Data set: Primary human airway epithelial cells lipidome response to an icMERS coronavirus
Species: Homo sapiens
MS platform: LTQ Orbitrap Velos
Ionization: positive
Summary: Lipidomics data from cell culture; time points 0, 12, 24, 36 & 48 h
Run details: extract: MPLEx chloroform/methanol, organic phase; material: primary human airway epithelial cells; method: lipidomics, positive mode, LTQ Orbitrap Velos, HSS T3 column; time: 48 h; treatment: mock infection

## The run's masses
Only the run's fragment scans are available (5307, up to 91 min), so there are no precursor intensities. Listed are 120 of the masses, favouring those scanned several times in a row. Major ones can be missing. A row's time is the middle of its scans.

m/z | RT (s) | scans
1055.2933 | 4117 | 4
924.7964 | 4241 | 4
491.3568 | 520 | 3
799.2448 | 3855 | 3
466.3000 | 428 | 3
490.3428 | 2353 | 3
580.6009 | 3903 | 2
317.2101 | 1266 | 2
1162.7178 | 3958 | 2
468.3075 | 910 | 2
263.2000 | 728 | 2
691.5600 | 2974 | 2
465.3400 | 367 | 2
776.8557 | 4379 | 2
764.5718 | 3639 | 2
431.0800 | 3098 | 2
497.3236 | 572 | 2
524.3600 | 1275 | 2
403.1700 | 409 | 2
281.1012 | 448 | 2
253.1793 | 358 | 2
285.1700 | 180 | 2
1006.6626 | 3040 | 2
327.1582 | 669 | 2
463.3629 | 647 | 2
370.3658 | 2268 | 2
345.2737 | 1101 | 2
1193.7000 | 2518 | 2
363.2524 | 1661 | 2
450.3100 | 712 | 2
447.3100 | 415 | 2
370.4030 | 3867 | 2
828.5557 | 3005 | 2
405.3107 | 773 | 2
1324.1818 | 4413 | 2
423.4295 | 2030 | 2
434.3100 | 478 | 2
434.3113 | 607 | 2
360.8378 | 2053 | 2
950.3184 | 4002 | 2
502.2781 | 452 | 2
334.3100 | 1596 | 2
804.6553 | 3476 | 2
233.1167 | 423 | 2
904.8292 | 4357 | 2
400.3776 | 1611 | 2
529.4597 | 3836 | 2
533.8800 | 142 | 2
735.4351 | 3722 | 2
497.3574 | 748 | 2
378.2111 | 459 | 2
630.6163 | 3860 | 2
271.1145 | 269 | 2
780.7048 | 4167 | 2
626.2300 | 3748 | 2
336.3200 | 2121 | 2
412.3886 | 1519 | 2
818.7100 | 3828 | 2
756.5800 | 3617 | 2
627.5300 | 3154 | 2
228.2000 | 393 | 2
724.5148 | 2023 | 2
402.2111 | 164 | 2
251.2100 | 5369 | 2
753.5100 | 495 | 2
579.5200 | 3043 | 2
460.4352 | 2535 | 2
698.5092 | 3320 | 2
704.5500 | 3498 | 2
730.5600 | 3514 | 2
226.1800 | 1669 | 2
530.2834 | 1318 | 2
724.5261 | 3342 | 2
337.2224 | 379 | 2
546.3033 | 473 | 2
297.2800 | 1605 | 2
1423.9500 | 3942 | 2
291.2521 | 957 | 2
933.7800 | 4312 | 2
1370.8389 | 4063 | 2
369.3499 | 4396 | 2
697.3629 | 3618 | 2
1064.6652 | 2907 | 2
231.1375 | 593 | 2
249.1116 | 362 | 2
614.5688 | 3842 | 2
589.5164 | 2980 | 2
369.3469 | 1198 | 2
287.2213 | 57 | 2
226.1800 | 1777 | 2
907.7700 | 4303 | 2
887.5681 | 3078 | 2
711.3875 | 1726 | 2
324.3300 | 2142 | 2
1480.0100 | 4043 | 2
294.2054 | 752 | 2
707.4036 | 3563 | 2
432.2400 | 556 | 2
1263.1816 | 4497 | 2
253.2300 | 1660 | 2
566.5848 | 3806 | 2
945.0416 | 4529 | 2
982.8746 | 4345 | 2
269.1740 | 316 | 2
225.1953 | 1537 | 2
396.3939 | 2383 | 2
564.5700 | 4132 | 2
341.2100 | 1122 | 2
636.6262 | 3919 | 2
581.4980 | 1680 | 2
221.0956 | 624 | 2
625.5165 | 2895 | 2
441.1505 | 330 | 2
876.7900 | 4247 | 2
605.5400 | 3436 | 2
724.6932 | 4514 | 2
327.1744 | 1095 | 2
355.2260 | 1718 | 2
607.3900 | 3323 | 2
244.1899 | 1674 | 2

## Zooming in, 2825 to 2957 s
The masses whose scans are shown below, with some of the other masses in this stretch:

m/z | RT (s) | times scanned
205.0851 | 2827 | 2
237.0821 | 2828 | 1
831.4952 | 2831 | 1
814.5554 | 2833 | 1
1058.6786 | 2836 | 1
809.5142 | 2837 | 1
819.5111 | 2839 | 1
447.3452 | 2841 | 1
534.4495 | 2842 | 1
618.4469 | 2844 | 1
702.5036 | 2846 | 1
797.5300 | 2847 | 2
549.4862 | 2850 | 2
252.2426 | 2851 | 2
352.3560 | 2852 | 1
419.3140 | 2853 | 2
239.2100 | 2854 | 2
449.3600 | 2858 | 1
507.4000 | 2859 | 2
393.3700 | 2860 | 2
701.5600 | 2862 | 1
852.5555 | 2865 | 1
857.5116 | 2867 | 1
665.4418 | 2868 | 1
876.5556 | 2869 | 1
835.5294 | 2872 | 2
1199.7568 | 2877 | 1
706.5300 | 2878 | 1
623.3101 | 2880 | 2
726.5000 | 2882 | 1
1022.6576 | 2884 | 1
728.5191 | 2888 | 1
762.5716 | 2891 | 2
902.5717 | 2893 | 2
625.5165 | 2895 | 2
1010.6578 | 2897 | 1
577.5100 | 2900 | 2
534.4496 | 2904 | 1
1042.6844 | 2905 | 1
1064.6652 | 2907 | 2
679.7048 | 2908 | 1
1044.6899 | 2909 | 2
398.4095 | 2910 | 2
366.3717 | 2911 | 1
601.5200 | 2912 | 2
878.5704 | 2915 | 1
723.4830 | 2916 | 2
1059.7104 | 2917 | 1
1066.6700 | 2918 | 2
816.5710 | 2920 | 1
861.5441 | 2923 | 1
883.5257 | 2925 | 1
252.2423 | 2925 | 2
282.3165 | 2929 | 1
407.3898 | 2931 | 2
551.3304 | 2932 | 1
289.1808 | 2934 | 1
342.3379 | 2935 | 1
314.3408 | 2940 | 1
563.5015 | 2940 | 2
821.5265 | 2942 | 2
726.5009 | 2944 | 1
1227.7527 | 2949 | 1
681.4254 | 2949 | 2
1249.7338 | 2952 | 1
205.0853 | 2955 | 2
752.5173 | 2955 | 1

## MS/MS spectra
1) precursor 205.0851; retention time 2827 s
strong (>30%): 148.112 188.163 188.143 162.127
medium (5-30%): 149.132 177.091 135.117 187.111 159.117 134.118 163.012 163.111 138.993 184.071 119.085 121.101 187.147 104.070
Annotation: Ion formula probably C12H13O3+. The call may need more than this one scan.

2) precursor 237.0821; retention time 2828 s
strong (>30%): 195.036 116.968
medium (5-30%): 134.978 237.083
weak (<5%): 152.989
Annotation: Reads as inorganic or metal-containing ion. (p = 0.93)

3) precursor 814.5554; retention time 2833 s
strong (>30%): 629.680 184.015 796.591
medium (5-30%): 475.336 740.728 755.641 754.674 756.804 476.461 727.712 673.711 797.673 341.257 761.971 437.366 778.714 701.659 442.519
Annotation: Ion formula probably C44H81NO10P+. Another ion of the same compound would help confirm this. Much of the strong signal is not assigned to this ion.

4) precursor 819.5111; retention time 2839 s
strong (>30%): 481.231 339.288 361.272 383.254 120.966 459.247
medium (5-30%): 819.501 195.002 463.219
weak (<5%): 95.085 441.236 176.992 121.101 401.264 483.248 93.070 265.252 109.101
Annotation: Ion C44H77NaO10P+, likely [M+Na]+ of C44H77O10P; structure open. (p = 0.73).
Peak assignments:
  481.231: C23H39NaO7P+
  463.219: C23H37NaO6P+
  459.247: C21H41NaO7P+
  339.288: C21H39O3+
  195.002: C3H9NaO6P+

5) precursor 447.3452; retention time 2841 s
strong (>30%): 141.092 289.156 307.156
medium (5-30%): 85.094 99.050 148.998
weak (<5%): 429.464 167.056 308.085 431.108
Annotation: Ion C28H47O4+, likely [M+H]+ of C28H46O4; structure open. Much of the strong signal is not assigned to this ion.

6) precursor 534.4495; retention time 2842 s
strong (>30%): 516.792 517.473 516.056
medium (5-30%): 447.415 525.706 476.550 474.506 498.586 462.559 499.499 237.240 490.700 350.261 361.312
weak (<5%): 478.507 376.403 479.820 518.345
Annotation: Ion formula probably C33H60NO4+. This scan alone may not settle the call. Much of the strong signal is not assigned to this ion.

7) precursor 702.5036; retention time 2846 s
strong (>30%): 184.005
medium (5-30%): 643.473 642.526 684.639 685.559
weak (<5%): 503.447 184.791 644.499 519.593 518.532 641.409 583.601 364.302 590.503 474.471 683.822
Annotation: Ion formula probably C38H73NO8P+. This scan alone may not settle the call. Much of the strong signal is not assigned to this ion.

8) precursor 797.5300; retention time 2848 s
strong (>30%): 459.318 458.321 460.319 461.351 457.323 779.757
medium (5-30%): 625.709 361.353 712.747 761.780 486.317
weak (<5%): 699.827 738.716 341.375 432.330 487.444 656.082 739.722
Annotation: Ion formula probably C44H78O10P+. Another ion of the same compound would help confirm this. (p = 0.59).
Peak assignments:
  460.319: C28H44O5+•
  341.375: C23H49O+

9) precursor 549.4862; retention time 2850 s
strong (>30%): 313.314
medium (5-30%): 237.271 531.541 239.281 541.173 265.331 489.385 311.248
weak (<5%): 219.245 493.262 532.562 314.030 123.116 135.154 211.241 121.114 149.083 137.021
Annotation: Composition C35H65O4+; not identified further. This scan alone may not settle the call. Much of the strong signal is not assigned to this ion.

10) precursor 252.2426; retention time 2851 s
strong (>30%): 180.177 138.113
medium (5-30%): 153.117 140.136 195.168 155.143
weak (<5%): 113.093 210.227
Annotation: Composition C15H30N3+; not identified further. This scan alone may not settle the call. Much of the strong signal is not assigned to this ion.

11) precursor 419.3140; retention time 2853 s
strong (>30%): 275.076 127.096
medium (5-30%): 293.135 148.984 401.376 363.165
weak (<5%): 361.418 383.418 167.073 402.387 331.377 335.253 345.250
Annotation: Composition C26H43O4+; not identified further. This scan alone may not settle the call. Much of the strong signal is not assigned to this ion.

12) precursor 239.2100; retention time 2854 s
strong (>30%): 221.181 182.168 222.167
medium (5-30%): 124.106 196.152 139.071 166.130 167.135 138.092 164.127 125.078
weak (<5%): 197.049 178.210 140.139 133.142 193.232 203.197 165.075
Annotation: Composition C14H27N2O+; not identified further. This scan alone may not settle the call. Much of the strong signal is not assigned to this ion.

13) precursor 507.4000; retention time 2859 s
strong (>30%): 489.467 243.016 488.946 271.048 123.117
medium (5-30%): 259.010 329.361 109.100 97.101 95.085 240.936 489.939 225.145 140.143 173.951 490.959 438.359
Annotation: Fragments with one fitting formula: 140.143 C9H18N+, 123.117 C9H15+, 109.100 C8H13+, 97.101 C7H13+, 95.085 C7H11+. No formula scored well. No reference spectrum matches.

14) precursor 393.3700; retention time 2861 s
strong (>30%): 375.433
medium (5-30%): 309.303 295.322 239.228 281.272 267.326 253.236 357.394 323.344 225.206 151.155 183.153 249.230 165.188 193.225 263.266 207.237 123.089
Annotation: Ion formula probably C26H49O2+. This scan alone may not settle the call. Much of the strong signal is not assigned to this ion.

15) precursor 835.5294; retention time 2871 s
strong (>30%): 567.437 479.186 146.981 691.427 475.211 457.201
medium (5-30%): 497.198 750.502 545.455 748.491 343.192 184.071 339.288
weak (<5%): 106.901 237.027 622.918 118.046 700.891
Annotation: A weak lead: PI 34:2, C43H79O13P, [M+H]+. Another ion of the same compound would help confirm this. (p = 0.64).
Peak assignments:
  748.491: C39H73O11P+•
  567.437: C30H64O7P+
  545.455: C35H61O4+
  479.186: C17H36O13P+
  339.288: C21H39O3+

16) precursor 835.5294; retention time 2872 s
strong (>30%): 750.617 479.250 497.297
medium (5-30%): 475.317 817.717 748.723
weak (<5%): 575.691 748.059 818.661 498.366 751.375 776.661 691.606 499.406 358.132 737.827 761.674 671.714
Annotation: Ion formula probably C43H80O13P+. Another ion of the same compound would help confirm this.

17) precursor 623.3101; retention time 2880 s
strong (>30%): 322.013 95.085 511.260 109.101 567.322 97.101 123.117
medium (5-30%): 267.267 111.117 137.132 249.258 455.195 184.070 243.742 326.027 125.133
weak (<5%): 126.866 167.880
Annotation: Fragments with one fitting formula: 137.132 C10H17+, 125.133 C9H17+, 123.117 C9H15+, 111.117 C8H15+, 109.101 C8H13+, 97.101 C7H13+, 95.085 C7H11+. No formula scored well. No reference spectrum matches.

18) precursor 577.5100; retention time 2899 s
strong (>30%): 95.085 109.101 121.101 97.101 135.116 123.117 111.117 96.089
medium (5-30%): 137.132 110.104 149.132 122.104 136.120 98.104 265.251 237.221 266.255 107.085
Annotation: Fragments with one fitting formula: 149.132 C11H17+, 137.132 C10H17+, 135.116 C10H15+, 123.117 C9H15+, 121.101 C9H13+, 111.117 C8H15+, 109.101 C8H13+, 107.085 C8H11+, 97.101 C7H13+, 95.085 C7H11+. No formula scored well. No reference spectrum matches.

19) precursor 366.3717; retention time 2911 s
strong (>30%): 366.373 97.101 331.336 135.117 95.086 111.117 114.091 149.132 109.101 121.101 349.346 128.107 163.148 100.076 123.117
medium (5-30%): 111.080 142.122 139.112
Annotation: Ion C24H48NO+, likely [M+H]+ of C24H47NO; structure open. (p = 0.98). Likely class: Fatty Acyls.
Peak assignments:
  366.373: precursor
  349.346: C24H45O+ (loss of NH3)
  331.336: C24H43+ (loss of H2O + NH3)
  163.148: C12H19+
  149.132: C11H17+
  142.122: C8H16NO+
  139.112: C9H15O+
  135.117: C10H15+
  128.107: C7H14NO+
  123.117: C9H15+
  121.101: C9H13+
  114.091: C6H12NO+
  111.117: C8H15+
  111.080: C7H11O+
  109.101: C8H13+
  100.076: C5H10NO+
  97.101: C7H13+
  95.086: C7H11+

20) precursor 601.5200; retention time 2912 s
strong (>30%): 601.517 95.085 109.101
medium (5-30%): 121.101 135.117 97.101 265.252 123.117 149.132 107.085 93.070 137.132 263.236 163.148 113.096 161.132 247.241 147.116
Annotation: Ion C39H69O4+, likely [M+H-H2O]+ of C39H70O5; structure open. (p = 0.83).
Peak assignments:
  601.517: precursor
  265.252: C18H33O+
  263.236: C18H31O+
  247.241: C18H31+
  163.148: C12H19+
  161.132: C12H17+
  149.132: C11H17+
  147.116: C11H15+
  137.132: C10H17+
  135.117: C10H15+
  123.117: C9H15+
  121.101: C9H13+
  113.096: C7H13O+
  109.101: C8H13+
  107.085: C8H11+
  97.101: C7H13+
  95.085: C7H11+
  93.070: C7H9+

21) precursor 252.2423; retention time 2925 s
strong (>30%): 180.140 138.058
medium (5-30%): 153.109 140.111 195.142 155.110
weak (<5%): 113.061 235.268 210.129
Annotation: Composition C15H30N3+; not identified further. This scan alone may not settle the call. Much of the strong signal is not assigned to this ion.

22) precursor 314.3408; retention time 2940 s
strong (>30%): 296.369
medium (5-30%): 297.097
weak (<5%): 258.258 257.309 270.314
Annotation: Ion formula probably C20H44NO+. Much of the strong signal is not assigned to this ion.

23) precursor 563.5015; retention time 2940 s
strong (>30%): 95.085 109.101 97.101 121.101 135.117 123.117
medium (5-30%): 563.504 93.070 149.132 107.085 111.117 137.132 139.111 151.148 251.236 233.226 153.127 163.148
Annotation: Ion formula probably C36H67O4+.
Peak assignments:
  563.504: precursor
  251.236: C17H31O+
  233.226: C17H29+
  163.148: C12H19+
  153.127: C10H17O+
  151.148: C11H19+
  149.132: C11H17+
  139.111: C9H15O+
  137.132: C10H17+
  135.117: C10H15+
  123.117: C9H15+
  121.101: C9H13+
  111.117: C8H15+
  109.101: C8H13+
  107.085: C8H11+
  97.101: C7H13+
  95.085: C7H11+
  93.070: C7H9+

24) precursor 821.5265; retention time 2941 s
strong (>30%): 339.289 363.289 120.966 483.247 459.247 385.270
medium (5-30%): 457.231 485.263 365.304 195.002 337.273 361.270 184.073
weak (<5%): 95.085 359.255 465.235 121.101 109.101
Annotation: Ion formula probably C44H79NaO10P+.
Peak assignments:
  485.263: C23H43NaO7P+
  483.247: C23H41NaO7P+
  459.247: C21H41NaO7P+
  457.231: C21H39NaO7P+
  365.304: C23H41O3+
  363.289: C23H39O3+
  361.270: C21H38NaO3+
  339.289: C21H39O3+
  337.273: C21H37O3+
  195.002: C3H9NaO6P+
  95.085: C7H11+

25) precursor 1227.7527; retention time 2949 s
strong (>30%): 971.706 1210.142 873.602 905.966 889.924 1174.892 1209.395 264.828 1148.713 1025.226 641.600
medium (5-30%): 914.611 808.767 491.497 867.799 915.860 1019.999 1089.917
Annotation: Ion formula probably C60H111N2O23+. Another ion of the same compound would help confirm this. Much of the strong signal is not assigned to this ion.

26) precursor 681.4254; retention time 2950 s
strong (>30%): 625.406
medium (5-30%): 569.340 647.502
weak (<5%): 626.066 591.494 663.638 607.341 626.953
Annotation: Tentative formulas, best first: C48H57O3+ 0.09. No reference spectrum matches.

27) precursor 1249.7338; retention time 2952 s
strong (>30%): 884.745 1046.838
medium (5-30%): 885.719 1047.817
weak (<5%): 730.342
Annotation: [M+Na]+ of C60H110N2O23; a weak lead is CCCCCCCCCCCCCC=CC(O)C(COC1OC(CO)C(OC2OC(CO)C(OC3OC(CO)C(O)C(O)C3NC(C)=O)C(OC3OC(CO)C(O)C(O)C3O)C2O)C(O)C1O)NC(=O)CCCCCCCCCCCCCCC or something close to it. (p = 0.52). Likely class: Sphingolipids. This scan alone may not settle the call.
Peak assignments:
  730.342: C29H57NNaO18+

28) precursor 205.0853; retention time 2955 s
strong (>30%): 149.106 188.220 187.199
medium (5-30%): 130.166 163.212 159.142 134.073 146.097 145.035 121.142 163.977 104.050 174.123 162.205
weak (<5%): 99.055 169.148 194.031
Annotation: No formula scored well. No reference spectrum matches.

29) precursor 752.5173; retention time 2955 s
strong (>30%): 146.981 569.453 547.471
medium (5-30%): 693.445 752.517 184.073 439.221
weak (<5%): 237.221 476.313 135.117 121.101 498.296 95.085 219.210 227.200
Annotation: Ion C40H76NNaO8P+, likely [M+Na]+ of C40H76NO8P; structure open. (p = 0.98). Likely class: Glycerophospholipids.
Peak assignments:
  752.517: precursor
  693.445: C37H67NaO8P+ (loss of C3H9N)
  439.221: C21H37NaO6P+
  237.221: C16H29O+
  146.981: C2H5NaO4P+

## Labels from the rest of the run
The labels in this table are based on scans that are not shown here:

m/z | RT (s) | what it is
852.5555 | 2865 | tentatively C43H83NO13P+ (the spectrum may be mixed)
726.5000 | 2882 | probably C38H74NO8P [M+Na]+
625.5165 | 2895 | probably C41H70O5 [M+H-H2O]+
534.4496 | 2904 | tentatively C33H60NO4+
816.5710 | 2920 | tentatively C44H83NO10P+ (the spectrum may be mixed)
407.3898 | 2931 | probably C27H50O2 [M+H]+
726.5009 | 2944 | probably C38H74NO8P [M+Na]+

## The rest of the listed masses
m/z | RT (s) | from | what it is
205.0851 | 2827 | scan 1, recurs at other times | tentatively C12H13O3+ (perhaps background, or a peak's tail)
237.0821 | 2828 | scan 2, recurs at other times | probably an inorganic or metal-containing ion (perhaps background, or a peak's tail)
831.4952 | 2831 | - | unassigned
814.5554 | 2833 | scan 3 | tentatively C44H81NO10P+ (the spectrum may be mixed)
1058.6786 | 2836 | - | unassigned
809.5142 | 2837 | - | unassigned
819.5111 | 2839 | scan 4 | probably C44H77O10P [M+Na]+
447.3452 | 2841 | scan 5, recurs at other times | probably C28H46O4 [M+H]+ (the spectrum may be mixed) (perhaps background, or a peak's tail)
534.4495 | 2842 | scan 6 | tentatively C33H60NO4+ (the spectrum may be mixed)
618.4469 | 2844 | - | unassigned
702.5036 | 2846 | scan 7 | tentatively C38H73NO8P+ (the spectrum may be mixed)
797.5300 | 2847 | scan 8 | tentatively C44H78O10P+
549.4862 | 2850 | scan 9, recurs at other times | probably C35H65O4+ (the spectrum may be mixed) (perhaps background, or a peak's tail)
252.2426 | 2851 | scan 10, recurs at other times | probably C15H30N3+ (the spectrum may be mixed) (perhaps background, or a peak's tail)
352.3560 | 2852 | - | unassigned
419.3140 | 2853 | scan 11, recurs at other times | probably C26H43O4+ (the spectrum may be mixed) (perhaps background, or a peak's tail)
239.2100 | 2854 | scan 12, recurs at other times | probably C14H27N2O+ (the spectrum may be mixed) (perhaps background, or a peak's tail)
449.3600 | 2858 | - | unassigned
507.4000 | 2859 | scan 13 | unassigned
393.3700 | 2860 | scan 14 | tentatively C26H49O2+ (the spectrum may be mixed)
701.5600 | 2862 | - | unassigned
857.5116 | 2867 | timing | probably [M+Na]+ of the molecule that gives 835.5294 (tentatively PI 34:2)
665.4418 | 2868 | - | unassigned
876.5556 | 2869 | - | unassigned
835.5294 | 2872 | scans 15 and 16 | tentatively PI 34:2, C43H79O13P [M+H]+
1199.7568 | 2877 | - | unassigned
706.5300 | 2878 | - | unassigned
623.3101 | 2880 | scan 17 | unassigned
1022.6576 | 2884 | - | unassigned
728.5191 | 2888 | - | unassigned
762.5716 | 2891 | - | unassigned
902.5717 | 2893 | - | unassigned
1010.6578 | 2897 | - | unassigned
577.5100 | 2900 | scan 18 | unassigned
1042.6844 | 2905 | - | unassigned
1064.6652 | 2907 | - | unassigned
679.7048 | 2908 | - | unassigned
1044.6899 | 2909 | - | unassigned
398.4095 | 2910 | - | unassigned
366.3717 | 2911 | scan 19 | probably C24H47NO [M+H]+
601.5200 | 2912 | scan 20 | probably C39H70O5 [M+H-H2O]+
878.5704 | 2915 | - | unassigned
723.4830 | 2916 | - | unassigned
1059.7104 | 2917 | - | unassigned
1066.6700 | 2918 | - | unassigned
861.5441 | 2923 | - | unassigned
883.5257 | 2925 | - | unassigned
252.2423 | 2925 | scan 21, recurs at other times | probably C15H30N3+ (the spectrum may be mixed) (perhaps background, or a peak's tail)
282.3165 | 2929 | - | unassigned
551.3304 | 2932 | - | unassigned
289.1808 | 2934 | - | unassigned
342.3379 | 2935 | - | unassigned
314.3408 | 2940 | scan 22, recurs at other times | tentatively C20H44NO+ (the spectrum may be mixed) (perhaps background, or a peak's tail)
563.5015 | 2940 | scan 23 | tentatively C36H67O4+
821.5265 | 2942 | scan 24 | tentatively C44H79NaO10P+
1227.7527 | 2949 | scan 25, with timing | probably [M+H]+ of the molecule that gives 1249.7338 (C60H110N2O23)
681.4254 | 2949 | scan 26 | unassigned
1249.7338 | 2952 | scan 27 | tentatively CCCCCCCCCCCCCC=CC(O)C(COC1OC(CO)C(OC2OC(CO)C(OC3OC(CO)C(O)C(O)C3NC(C)=O)C(OC3OC(CO)C(O)C(O)C3O)C2O)C(O)C1O)NC(=O)CCCCCCCCCCCCCCC or an isomer, C60H110N2O23 [M+Na]+
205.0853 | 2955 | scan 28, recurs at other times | unassigned (perhaps background, or a peak's tail)
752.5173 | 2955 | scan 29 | probably C40H76NO8P [M+Na]+

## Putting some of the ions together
- At 2872 s, 2 masses probably come from one molecule, tentatively PI 34:2 (C43H79O13P): 835.5294 [M+H]+ and 857.5116 [M+Na]+.
- At 2952 s, 2 masses probably come from one molecule, tentatively CCCCCCCCCCCCCC=CC(O)C(COC1OC(CO)C(OC2OC(CO)C(OC3OC(CO)C(O)C(O)C3NC(C)=O)C(OC3OC(CO)C(O)C(O)C3O)C2O)C(O)C1O)NC(=O)CCCCCCCCCCCCCCC or an isomer (C60H110N2O23): 1249.7338 [M+Na]+ and 1227.7527 [M+H]+.